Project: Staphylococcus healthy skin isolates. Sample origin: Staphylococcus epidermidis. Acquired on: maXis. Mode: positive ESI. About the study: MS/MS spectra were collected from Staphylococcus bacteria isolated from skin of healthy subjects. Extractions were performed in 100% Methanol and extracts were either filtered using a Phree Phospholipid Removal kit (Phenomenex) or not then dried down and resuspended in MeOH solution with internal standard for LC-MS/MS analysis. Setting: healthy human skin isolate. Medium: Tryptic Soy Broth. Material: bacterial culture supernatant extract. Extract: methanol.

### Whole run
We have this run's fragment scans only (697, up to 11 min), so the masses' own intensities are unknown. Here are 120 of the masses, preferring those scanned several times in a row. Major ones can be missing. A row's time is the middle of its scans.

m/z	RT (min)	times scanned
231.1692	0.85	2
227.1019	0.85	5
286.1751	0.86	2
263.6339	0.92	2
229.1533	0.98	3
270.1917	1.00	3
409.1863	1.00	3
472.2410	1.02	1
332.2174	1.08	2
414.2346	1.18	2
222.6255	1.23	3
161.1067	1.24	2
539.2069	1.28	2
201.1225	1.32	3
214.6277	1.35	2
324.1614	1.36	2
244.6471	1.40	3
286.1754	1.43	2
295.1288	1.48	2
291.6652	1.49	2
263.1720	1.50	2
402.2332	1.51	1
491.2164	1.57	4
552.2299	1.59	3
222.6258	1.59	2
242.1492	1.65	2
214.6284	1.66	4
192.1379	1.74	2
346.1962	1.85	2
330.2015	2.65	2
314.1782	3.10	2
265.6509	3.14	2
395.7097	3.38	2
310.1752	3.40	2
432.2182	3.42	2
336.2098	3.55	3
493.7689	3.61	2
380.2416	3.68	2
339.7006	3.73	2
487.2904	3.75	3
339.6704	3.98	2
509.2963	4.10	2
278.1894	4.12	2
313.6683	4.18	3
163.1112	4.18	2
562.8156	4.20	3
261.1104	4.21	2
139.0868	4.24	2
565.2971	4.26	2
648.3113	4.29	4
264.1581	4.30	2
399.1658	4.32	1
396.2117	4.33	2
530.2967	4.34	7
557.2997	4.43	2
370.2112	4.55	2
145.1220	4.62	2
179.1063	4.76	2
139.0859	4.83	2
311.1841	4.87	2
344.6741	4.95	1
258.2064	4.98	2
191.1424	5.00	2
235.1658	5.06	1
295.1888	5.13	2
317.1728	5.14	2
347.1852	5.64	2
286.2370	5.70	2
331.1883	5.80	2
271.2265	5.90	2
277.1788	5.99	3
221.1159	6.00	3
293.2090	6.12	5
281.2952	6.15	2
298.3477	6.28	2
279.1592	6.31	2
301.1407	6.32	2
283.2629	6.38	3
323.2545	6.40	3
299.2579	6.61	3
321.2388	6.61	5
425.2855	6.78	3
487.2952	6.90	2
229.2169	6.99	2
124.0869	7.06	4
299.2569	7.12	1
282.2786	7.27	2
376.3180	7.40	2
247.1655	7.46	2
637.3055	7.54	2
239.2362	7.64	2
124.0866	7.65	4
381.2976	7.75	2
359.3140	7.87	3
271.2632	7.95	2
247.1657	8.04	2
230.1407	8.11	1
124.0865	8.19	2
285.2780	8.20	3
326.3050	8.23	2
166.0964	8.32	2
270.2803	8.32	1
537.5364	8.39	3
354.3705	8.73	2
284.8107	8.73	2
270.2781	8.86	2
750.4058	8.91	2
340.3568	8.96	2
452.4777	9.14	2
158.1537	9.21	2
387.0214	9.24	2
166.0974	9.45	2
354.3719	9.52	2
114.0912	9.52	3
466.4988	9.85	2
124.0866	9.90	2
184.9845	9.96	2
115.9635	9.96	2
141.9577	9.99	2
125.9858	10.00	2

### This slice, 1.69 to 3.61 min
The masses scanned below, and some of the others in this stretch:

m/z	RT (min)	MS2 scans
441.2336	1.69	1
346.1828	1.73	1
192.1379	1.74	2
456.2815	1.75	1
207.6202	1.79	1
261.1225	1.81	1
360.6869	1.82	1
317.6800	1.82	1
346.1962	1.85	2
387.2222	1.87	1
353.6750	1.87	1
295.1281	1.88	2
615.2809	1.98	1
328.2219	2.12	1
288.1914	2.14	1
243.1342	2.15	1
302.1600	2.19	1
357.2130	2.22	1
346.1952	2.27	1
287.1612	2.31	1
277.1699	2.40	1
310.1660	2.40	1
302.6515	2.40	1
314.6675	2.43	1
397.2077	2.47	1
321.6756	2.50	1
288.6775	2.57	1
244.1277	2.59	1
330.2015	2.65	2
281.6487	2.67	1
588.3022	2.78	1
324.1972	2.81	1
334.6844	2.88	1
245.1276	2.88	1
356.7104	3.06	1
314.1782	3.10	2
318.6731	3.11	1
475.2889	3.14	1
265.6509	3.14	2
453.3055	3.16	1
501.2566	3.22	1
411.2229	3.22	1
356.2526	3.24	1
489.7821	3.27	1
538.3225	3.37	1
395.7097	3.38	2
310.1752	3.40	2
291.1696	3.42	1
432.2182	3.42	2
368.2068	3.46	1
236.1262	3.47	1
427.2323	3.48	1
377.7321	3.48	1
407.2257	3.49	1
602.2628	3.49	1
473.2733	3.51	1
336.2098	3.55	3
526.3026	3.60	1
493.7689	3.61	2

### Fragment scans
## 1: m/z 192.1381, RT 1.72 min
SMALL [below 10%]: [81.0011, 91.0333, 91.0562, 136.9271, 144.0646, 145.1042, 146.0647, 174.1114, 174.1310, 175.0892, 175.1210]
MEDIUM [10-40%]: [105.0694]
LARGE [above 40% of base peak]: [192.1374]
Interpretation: Best ion formula, uncertain: C12H18NO+. (p = 0.79).
Fragment ions:
- 105.0694 = C8H9+ (C4H9NO lost)
- 192.1374 = C12H18NO+ precursor

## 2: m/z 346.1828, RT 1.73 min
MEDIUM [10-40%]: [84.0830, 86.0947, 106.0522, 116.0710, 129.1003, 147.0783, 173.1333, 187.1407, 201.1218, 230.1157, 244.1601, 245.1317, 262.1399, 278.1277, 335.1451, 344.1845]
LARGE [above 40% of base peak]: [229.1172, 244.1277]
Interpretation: Small ions: 116.0710 C5H10NO2+, 86.0947 C5H12N+. Possible markers: 86.0947 (leucine or isoleucine immonium).

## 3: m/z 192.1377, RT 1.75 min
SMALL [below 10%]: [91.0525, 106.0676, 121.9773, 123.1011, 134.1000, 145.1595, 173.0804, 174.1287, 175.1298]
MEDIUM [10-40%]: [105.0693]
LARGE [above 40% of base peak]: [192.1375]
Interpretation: Ion formula C12H18NO+; adduct and structure open. A better scan would help confirm this. (p = 0.94).
Fragment ions:
- 91.0525 = C7H7+
- 105.0693 = C8H9+ (C4H9NO lost)
- 174.1287 = C12H16N+ (H2O lost)
- 192.1375 = C12H18NO+ precursor

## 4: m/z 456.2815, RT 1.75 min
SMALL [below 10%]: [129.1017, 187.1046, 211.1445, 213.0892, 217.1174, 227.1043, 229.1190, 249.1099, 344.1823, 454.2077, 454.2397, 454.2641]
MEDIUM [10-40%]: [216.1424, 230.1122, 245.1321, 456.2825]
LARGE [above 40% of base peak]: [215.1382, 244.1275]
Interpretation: Best ion formula, uncertain: C21H38N5O6+. A better scan would help confirm this. (p = 0.80).
Fragment ions:
- 129.1017 = C6H13N2O+
- 211.1445 = C11H19N2O2+
- 215.1382 = C10H19N2O3+
- 217.1174 = C9H17N2O4+
- 229.1190 = C10H17N2O4+
- 230.1122 = C9H16N3O4+
- 456.2825 = C21H38N5O6+ precursor

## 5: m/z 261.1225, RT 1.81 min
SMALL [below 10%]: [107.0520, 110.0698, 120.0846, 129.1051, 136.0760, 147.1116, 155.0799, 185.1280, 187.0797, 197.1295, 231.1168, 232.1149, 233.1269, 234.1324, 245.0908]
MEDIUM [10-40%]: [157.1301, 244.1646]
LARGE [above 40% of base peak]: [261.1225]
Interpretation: Ion formula C14H17N2O3+; adduct and structure open. A better scan would help confirm this.

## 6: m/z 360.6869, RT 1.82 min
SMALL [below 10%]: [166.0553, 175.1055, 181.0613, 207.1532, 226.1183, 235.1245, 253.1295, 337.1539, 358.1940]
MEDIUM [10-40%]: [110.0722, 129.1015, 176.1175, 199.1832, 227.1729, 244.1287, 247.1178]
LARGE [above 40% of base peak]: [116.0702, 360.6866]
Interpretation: Small ions: 116.0702 C5H10NO2+.

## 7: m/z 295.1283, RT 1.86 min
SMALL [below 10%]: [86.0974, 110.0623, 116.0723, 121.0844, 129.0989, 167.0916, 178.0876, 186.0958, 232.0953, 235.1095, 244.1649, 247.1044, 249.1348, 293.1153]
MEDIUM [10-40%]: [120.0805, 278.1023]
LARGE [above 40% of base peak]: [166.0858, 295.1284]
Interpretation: [M+H]+ of C14H18N2O5; best candidate, uncertain: Glutamylphenylalanine, NC(CCC(=O)NC(Cc1ccccc1)C(=O)O)C(=O)O. (p = 0.56). Class: Carboxylic acids and derivatives.
Fragment ions:
- 86.0974 = C5H12N+
- 116.0723 = C5H10NO2+
- 120.0805 = C8H10N+
- 166.0858 = C9H12NO2+
- 178.0876 = C10H12NO2+
- 232.0953 = C13H14NO3+ (CH5NO2 lost)
- 235.1095 = C12H15N2O3+ (C2H4O2 lost)
- 278.1023 = C14H16NO5+ (NH3 lost)
- 295.1284 = C14H19N2O5+ precursor
Ranked candidates for C14H18N2O5 [M+H]+:
- Glutamylphenylalanine, NC(CCC(=O)NC(Cc1ccccc1)C(=O)O)C(=O)O: 0.56
- 4-amino-4-[(1-carboxy-2-phenylethyl)carbamoyl]butanoic acid, NC(CCC(=O)O)C(=O)NC(Cc1ccccc1)C(=O)O: 0.04
- not listed: 0.40

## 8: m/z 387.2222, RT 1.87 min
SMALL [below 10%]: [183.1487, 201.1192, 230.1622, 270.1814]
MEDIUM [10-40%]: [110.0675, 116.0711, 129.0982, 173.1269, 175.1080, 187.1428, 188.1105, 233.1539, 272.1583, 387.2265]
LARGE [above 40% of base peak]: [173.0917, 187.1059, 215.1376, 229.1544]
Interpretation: Ion C17H31N4O6+, likely [M+H]+ of C17H30N4O6; structure open. (p = 0.83).
Fragment ions:
- 116.0711 = C5H10NO2+
- 173.0917 = C7H13N2O3+
- 173.1269 = C8H17N2O2+
- 175.1080 = C7H15N2O3+
- 183.1487 = C10H19N2O+
- 187.1059 = C8H15N2O3+
- 187.1428 = C9H19N2O2+
- 215.1376 = C10H19N2O3+
- 229.1544 = C11H21N2O3+
- 233.1539 = C15H21O2+
- 270.1814 = C13H24N3O3+
- 272.1583 = C12H22N3O4+
- 387.2265 = C17H31N4O6+ precursor

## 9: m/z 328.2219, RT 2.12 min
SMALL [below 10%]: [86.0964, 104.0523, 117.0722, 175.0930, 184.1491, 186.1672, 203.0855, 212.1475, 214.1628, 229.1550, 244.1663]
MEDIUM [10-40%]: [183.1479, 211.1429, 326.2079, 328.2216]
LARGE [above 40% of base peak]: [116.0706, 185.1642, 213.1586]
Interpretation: Ion C16H30N3O4+, likely [M+H]+ of C16H29N3O4; structure open. (p = 0.96).
Fragment ions:
- 86.0964 = C5H12N+
- 116.0706 = C5H10NO2+
- 183.1479 = C10H19N2O+
- 185.1642 = C10H21N2O+
- 211.1429 = C11H19N2O2+
- 213.1586 = C11H21N2O2+
- 229.1550 = C11H21N2O3+ (C5H9NO lost)
- 328.2216 = C16H30N3O4+ precursor
Ranked candidates for C16H29N3O4 [M+H]+:
- Val-Leu-Pro, CC(C)CC(NC(=O)C(N)C(C)C)C(=O)N1CCCC1C(=O)O: 0.29
- Val-Ile-Pro, CCC(C)C(NC(=O)C(N)C(C)C)C(=O)N1CCCC1C(=O)O: 0.14
- Ile-Val-Pro, CCC(C)C(N)C(=O)NC(C(=O)N1CCCC1C(=O)O)C(C)C: 0.06
- Leu-Val-Pro, CC(C)CC(N)C(=O)NC(C(=O)N1CCCC1C(=O)O)C(C)C: 0.05
- not listed: 0.46

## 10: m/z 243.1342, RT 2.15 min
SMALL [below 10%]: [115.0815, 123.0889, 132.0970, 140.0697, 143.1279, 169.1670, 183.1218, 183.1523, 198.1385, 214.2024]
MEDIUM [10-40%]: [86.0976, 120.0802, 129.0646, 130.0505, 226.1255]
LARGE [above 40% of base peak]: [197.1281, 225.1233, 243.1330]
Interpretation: Ion C11H19N2O4+, likely [M+H]+ of C11H18N2O4; structure open. (p = 0.82).
Fragment ions:
- 86.0976 = C5H12N+
- 120.0802 = C8H10N+
- 129.0646 = C5H9N2O2+
- 130.0505 = C5H8NO3+
- 197.1281 = C10H17N2O2+ (CH2O2 lost)
- 225.1233 = C11H17N2O3+ (H2O lost)
- 243.1330 = C11H19N2O4+ precursor
Ranked candidates for C11H18N2O4 [M+H]+:
- Pyroglutamylleucine, CC(C)CC(NC(=O)C1CCC(=O)N1)C(=O)O: 0.14
- PyroglutamylIsoleucine, CCC(C)C(NC(=O)C1CCC(=O)N1)C(=O)O: 0.12
- not listed: 0.74

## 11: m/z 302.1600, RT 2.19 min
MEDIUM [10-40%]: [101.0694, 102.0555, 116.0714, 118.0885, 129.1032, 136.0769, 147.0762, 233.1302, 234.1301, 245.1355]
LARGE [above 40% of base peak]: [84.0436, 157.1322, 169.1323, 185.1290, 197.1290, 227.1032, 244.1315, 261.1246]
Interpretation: Tentative formulas, best first: C15H20N5O2+ 0.21. Small ions: 116.0714 C5H10NO2+, 102.0555 C4H8NO2+, 101.0694 C4H9N2O+.

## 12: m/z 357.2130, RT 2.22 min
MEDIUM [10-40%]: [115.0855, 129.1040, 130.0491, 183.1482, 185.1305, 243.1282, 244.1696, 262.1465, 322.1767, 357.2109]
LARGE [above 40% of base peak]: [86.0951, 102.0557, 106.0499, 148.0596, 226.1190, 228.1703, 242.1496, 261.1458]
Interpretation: Ion C16H29N4O5+, likely [M+H]+ of C16H28N4O5; structure open. A better scan would help confirm this. (p = 0.85).
Fragment ions:
- 86.0951 = C5H12N+
- 102.0557 = C4H8NO2+
- 106.0499 = C3H8NO3+
- 115.0855 = C5H11N2O+
- 130.0491 = C5H8NO3+
- 148.0596 = C5H10NO4+
- 183.1482 = C10H19N2O+
- 185.1305 = C14H17+
- 226.1190 = C10H16N3O3+
- 228.1703 = C11H22N3O2+
- 242.1496 = C11H20N3O3+
- 261.1458 = C11H21N2O5+ (C5H8N2 lost)
- 262.1465 = C15H20NO3+
- 322.1767 = C16H24N3O4+ (H2O + NH3 lost)
- 357.2109 = C16H29N4O5+ precursor
Ranked candidates for C16H28N4O5 [M+H]+:
- Pro-Gln-Ile, CCC(C)C(NC(=O)C(CCC(N)=O)NC(=O)C1CCCN1)C(=O)O: 0.14
- not listed: 0.86

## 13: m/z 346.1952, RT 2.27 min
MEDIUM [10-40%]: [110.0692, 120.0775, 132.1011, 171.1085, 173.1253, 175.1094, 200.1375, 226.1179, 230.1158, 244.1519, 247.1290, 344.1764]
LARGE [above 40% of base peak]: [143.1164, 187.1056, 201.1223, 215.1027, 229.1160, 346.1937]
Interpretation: Best ion formula, uncertain: C15H28N3O6+. (p = 0.55).
Fragment ions:
- 110.0692 = C5H8N3+
- 120.0775 = C3H10N3O2+
- 132.1011 = C6H14NO2+
- 143.1164 = C7H15N2O+
- 187.1056 = C8H15N2O3+
- 200.1375 = C9H18N3O2+
- 201.1223 = C9H17N2O3+
- 215.1027 = C9H15N2O4+
- 226.1179 = C10H16N3O3+
- 229.1160 = C10H17N2O4+
- 244.1519 = C12H22NO4+
- 247.1290 = C10H19N2O5+ (C5H9NO lost)
- 346.1937 = C15H28N3O6+ precursor
Ranked candidates for C15H27N3O6 [M+H]+:
- Val-Asp-Leu, CC(C)CC(NC(=O)C(CC(=O)O)NC(=O)C(N)C(C)C)C(=O)O: 0.14
- Leu-Asp-Val, CC(C)CC(N)C(=O)NC(CC(=O)O)C(=O)NC(C(=O)O)C(C)C: 0.08
- Val-Asp-Ile, CCC(C)C(NC(=O)C(CC(=O)O)NC(=O)C(N)C(C)C)C(=O)O: 0.07
- not listed: 0.71

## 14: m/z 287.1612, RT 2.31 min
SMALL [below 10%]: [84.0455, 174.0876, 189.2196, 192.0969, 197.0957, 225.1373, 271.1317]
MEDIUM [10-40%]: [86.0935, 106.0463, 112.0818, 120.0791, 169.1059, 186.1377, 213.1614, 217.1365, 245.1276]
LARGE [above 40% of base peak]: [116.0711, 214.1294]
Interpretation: Neutral losses: C2H2O3 to 213.1614. Small ions: 116.0711 C5H10NO2+, 84.0455 C4H6NO+.

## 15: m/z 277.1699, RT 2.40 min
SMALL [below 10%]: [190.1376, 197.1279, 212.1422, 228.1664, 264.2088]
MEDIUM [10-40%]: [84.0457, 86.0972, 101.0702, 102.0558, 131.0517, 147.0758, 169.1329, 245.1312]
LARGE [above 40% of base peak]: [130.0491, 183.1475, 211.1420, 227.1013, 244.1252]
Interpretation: Small ions: 102.0558 C4H8NO2+, 101.0702 C4H9N2O+, 86.0972 C5H12N+, 84.0457 C4H6NO+. Possible markers: 84.0457 (glutamate or glutamine fragment).

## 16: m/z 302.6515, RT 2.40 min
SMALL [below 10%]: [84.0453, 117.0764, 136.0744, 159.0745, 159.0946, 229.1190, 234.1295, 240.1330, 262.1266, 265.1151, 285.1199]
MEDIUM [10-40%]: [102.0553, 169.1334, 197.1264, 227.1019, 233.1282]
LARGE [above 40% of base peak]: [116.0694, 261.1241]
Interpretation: Small ions: 102.0553 C4H8NO2+.

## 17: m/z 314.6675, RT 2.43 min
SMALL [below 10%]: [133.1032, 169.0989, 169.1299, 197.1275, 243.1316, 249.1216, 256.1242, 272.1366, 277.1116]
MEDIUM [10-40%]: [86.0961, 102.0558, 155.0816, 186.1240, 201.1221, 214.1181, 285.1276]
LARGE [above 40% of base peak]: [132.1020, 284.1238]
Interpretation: Small ions: 102.0558 C4H8NO2+, 86.0961 C5H12N+. Possible markers: 86.0961 (leucine or isoleucine immonium).

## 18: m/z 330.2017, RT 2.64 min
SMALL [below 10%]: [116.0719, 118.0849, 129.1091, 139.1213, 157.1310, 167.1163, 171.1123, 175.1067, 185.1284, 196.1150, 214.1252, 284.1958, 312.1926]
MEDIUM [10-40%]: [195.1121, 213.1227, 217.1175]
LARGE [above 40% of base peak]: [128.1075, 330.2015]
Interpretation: Best ion formula, uncertain: C15H28N3O5+. (p = 0.77).
Fragment ions:
- 116.0719 = C5H10NO2+
- 118.0849 = C5H12NO2+
- 128.1075 = C7H14NO+
- 139.1213 = C8H15N2+
- 167.1163 = C9H15N2O+
- 171.1123 = C8H15N2O2+
- 175.1067 = C7H15N2O3+
- 185.1284 = C9H17N2O2+
- 195.1121 = C10H15N2O2+
- 213.1227 = C10H17N2O3+
- 217.1175 = C9H17N2O4+
- 284.1958 = C14H26N3O3+ (CH2O2 lost)
- 312.1926 = C15H26N3O4+ (H2O lost)
- 330.2015 = C15H28N3O5+ precursor

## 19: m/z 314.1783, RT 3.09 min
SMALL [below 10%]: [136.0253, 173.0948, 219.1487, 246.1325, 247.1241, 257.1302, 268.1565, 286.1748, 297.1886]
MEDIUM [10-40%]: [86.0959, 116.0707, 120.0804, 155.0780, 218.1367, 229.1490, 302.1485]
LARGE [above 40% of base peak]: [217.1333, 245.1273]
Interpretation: Small ions: 116.0707 C5H10NO2+, 86.0959 C5H12N+.

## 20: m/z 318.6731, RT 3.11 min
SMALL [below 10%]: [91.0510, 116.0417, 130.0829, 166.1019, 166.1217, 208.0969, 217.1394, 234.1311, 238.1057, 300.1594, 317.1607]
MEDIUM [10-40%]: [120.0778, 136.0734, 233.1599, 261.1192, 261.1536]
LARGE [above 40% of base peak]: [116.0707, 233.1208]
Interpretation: Small ions: 116.0707 C5H10NO2+.

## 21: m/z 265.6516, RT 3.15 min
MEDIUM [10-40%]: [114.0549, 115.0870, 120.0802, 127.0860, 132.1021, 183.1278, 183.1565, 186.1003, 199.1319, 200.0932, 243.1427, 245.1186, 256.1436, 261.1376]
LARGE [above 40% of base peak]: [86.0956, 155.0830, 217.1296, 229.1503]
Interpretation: No confident match or formula.

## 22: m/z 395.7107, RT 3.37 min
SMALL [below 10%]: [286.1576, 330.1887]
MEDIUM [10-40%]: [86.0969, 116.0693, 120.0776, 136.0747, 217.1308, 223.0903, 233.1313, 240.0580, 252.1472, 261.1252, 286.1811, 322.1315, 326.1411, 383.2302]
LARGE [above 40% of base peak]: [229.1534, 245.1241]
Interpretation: Small ions: 116.0693 C5H10NO2+, 86.0969 C5H12N+. Possible markers: 86.0969 (leucine or isoleucine immonium).

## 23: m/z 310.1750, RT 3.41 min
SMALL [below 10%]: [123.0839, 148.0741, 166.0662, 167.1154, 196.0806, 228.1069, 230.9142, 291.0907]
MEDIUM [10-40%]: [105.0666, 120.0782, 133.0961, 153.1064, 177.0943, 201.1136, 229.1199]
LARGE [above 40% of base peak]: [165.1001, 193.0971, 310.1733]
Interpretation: Ion C15H24N3O4+, likely [M+H]+ of C15H23N3O4; structure open. (p = 0.80). Class: Carboxylic acids and derivatives. A better scan would help confirm this.
Fragment ions:
- 105.0666 = C3H9N2O2+
- 133.0961 = C5H13N2O2+
- 148.0741 = C9H10NO+
- 166.0662 = C12H8N+
- 193.0971 = C10H13N2O2+
- 201.1136 = C10H17O4+
- 310.1733 = C15H24N3O4+ precursor

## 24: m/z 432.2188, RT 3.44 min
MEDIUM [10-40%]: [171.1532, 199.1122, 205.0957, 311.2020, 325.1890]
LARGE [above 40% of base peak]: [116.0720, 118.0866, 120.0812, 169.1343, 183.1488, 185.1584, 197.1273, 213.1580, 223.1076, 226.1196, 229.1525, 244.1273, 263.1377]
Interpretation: Small ions: 118.0866 C5H12NO2+, 116.0720 C5H10NO2+.

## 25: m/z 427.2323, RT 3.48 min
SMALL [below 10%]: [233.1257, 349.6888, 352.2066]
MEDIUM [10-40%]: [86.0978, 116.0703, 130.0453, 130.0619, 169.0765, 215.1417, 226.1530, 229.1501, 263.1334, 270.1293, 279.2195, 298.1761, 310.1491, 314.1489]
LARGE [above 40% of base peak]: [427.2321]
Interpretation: Small ions: 116.0703 C5H10NO2+, 86.0978 C5H12N+. Possible markers: 86.0978 (leucine or isoleucine immonium).

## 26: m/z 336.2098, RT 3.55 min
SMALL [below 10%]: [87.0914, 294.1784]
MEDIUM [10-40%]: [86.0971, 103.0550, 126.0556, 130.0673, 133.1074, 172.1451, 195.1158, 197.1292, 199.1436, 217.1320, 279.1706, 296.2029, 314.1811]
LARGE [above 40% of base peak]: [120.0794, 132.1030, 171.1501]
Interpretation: Small ions: 87.0914 C4H11N2+, 86.0971 C5H12N+. Possible markers: 86.0971 (leucine or isoleucine immonium).

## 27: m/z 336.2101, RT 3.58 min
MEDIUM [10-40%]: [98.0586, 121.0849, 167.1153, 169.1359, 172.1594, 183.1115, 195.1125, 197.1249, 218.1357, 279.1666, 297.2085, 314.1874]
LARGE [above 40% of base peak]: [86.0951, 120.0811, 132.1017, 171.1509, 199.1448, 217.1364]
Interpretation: Small ions: 171.1509 C9H19N2O+, 86.0951 C5H12N+. Possible markers: 86.0951 (leucine or isoleucine immonium).

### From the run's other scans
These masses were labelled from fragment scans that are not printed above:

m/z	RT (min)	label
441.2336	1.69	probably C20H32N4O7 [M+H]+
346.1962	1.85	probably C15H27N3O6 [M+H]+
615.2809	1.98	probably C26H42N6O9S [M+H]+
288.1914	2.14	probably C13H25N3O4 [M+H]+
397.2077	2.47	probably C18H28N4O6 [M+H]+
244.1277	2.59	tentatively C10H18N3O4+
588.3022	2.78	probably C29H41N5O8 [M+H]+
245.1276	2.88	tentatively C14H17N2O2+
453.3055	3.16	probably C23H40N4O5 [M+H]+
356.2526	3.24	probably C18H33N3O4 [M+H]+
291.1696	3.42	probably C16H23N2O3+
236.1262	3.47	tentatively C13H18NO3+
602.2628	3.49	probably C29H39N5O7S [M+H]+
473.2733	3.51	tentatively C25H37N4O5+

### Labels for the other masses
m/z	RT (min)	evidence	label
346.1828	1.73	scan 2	unknown
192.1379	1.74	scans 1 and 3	tentatively C12H18NO+
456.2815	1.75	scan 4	tentatively C21H38N5O6+
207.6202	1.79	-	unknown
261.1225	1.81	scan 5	probably C14H17N2O3+
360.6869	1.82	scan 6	unknown
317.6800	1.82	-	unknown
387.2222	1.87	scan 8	probably C17H30N4O6 [M+H]+
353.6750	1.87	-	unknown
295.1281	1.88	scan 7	tentatively Glutamylphenylalanine, C14H18N2O5 [M+H]+
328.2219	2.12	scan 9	probably C16H29N3O4 [M+H]+
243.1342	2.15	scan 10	probably C11H18N2O4 [M+H]+
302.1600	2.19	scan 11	unknown
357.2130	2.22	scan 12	probably C16H28N4O5 [M+H]+
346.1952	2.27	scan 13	tentatively C15H28N3O6+
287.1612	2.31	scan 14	unknown
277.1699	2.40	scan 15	unknown
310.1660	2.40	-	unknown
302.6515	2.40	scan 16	unknown
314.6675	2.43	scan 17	unknown
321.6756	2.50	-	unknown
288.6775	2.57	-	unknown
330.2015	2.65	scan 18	tentatively C15H28N3O5+
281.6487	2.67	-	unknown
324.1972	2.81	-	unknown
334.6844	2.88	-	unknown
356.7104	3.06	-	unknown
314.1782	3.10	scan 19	unknown
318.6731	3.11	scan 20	unknown
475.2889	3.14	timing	probably [M+Na]+ of the molecule that gives 453.3055 (C23H40N4O5)
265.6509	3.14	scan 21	unknown
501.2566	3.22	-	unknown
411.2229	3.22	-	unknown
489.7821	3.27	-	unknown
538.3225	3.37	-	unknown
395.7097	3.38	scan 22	unknown
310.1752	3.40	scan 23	probably C15H23N3O4 [M+H]+
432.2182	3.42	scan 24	unknown
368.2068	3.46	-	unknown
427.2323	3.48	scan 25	unknown
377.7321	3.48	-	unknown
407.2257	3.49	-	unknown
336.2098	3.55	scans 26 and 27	unknown
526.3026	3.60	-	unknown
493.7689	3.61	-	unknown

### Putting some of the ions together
- At 3.16 min, 2 masses probably come from one molecule, C23H40N4O5: 453.3055 [M+H]+ and 475.2889 [M+Na]+.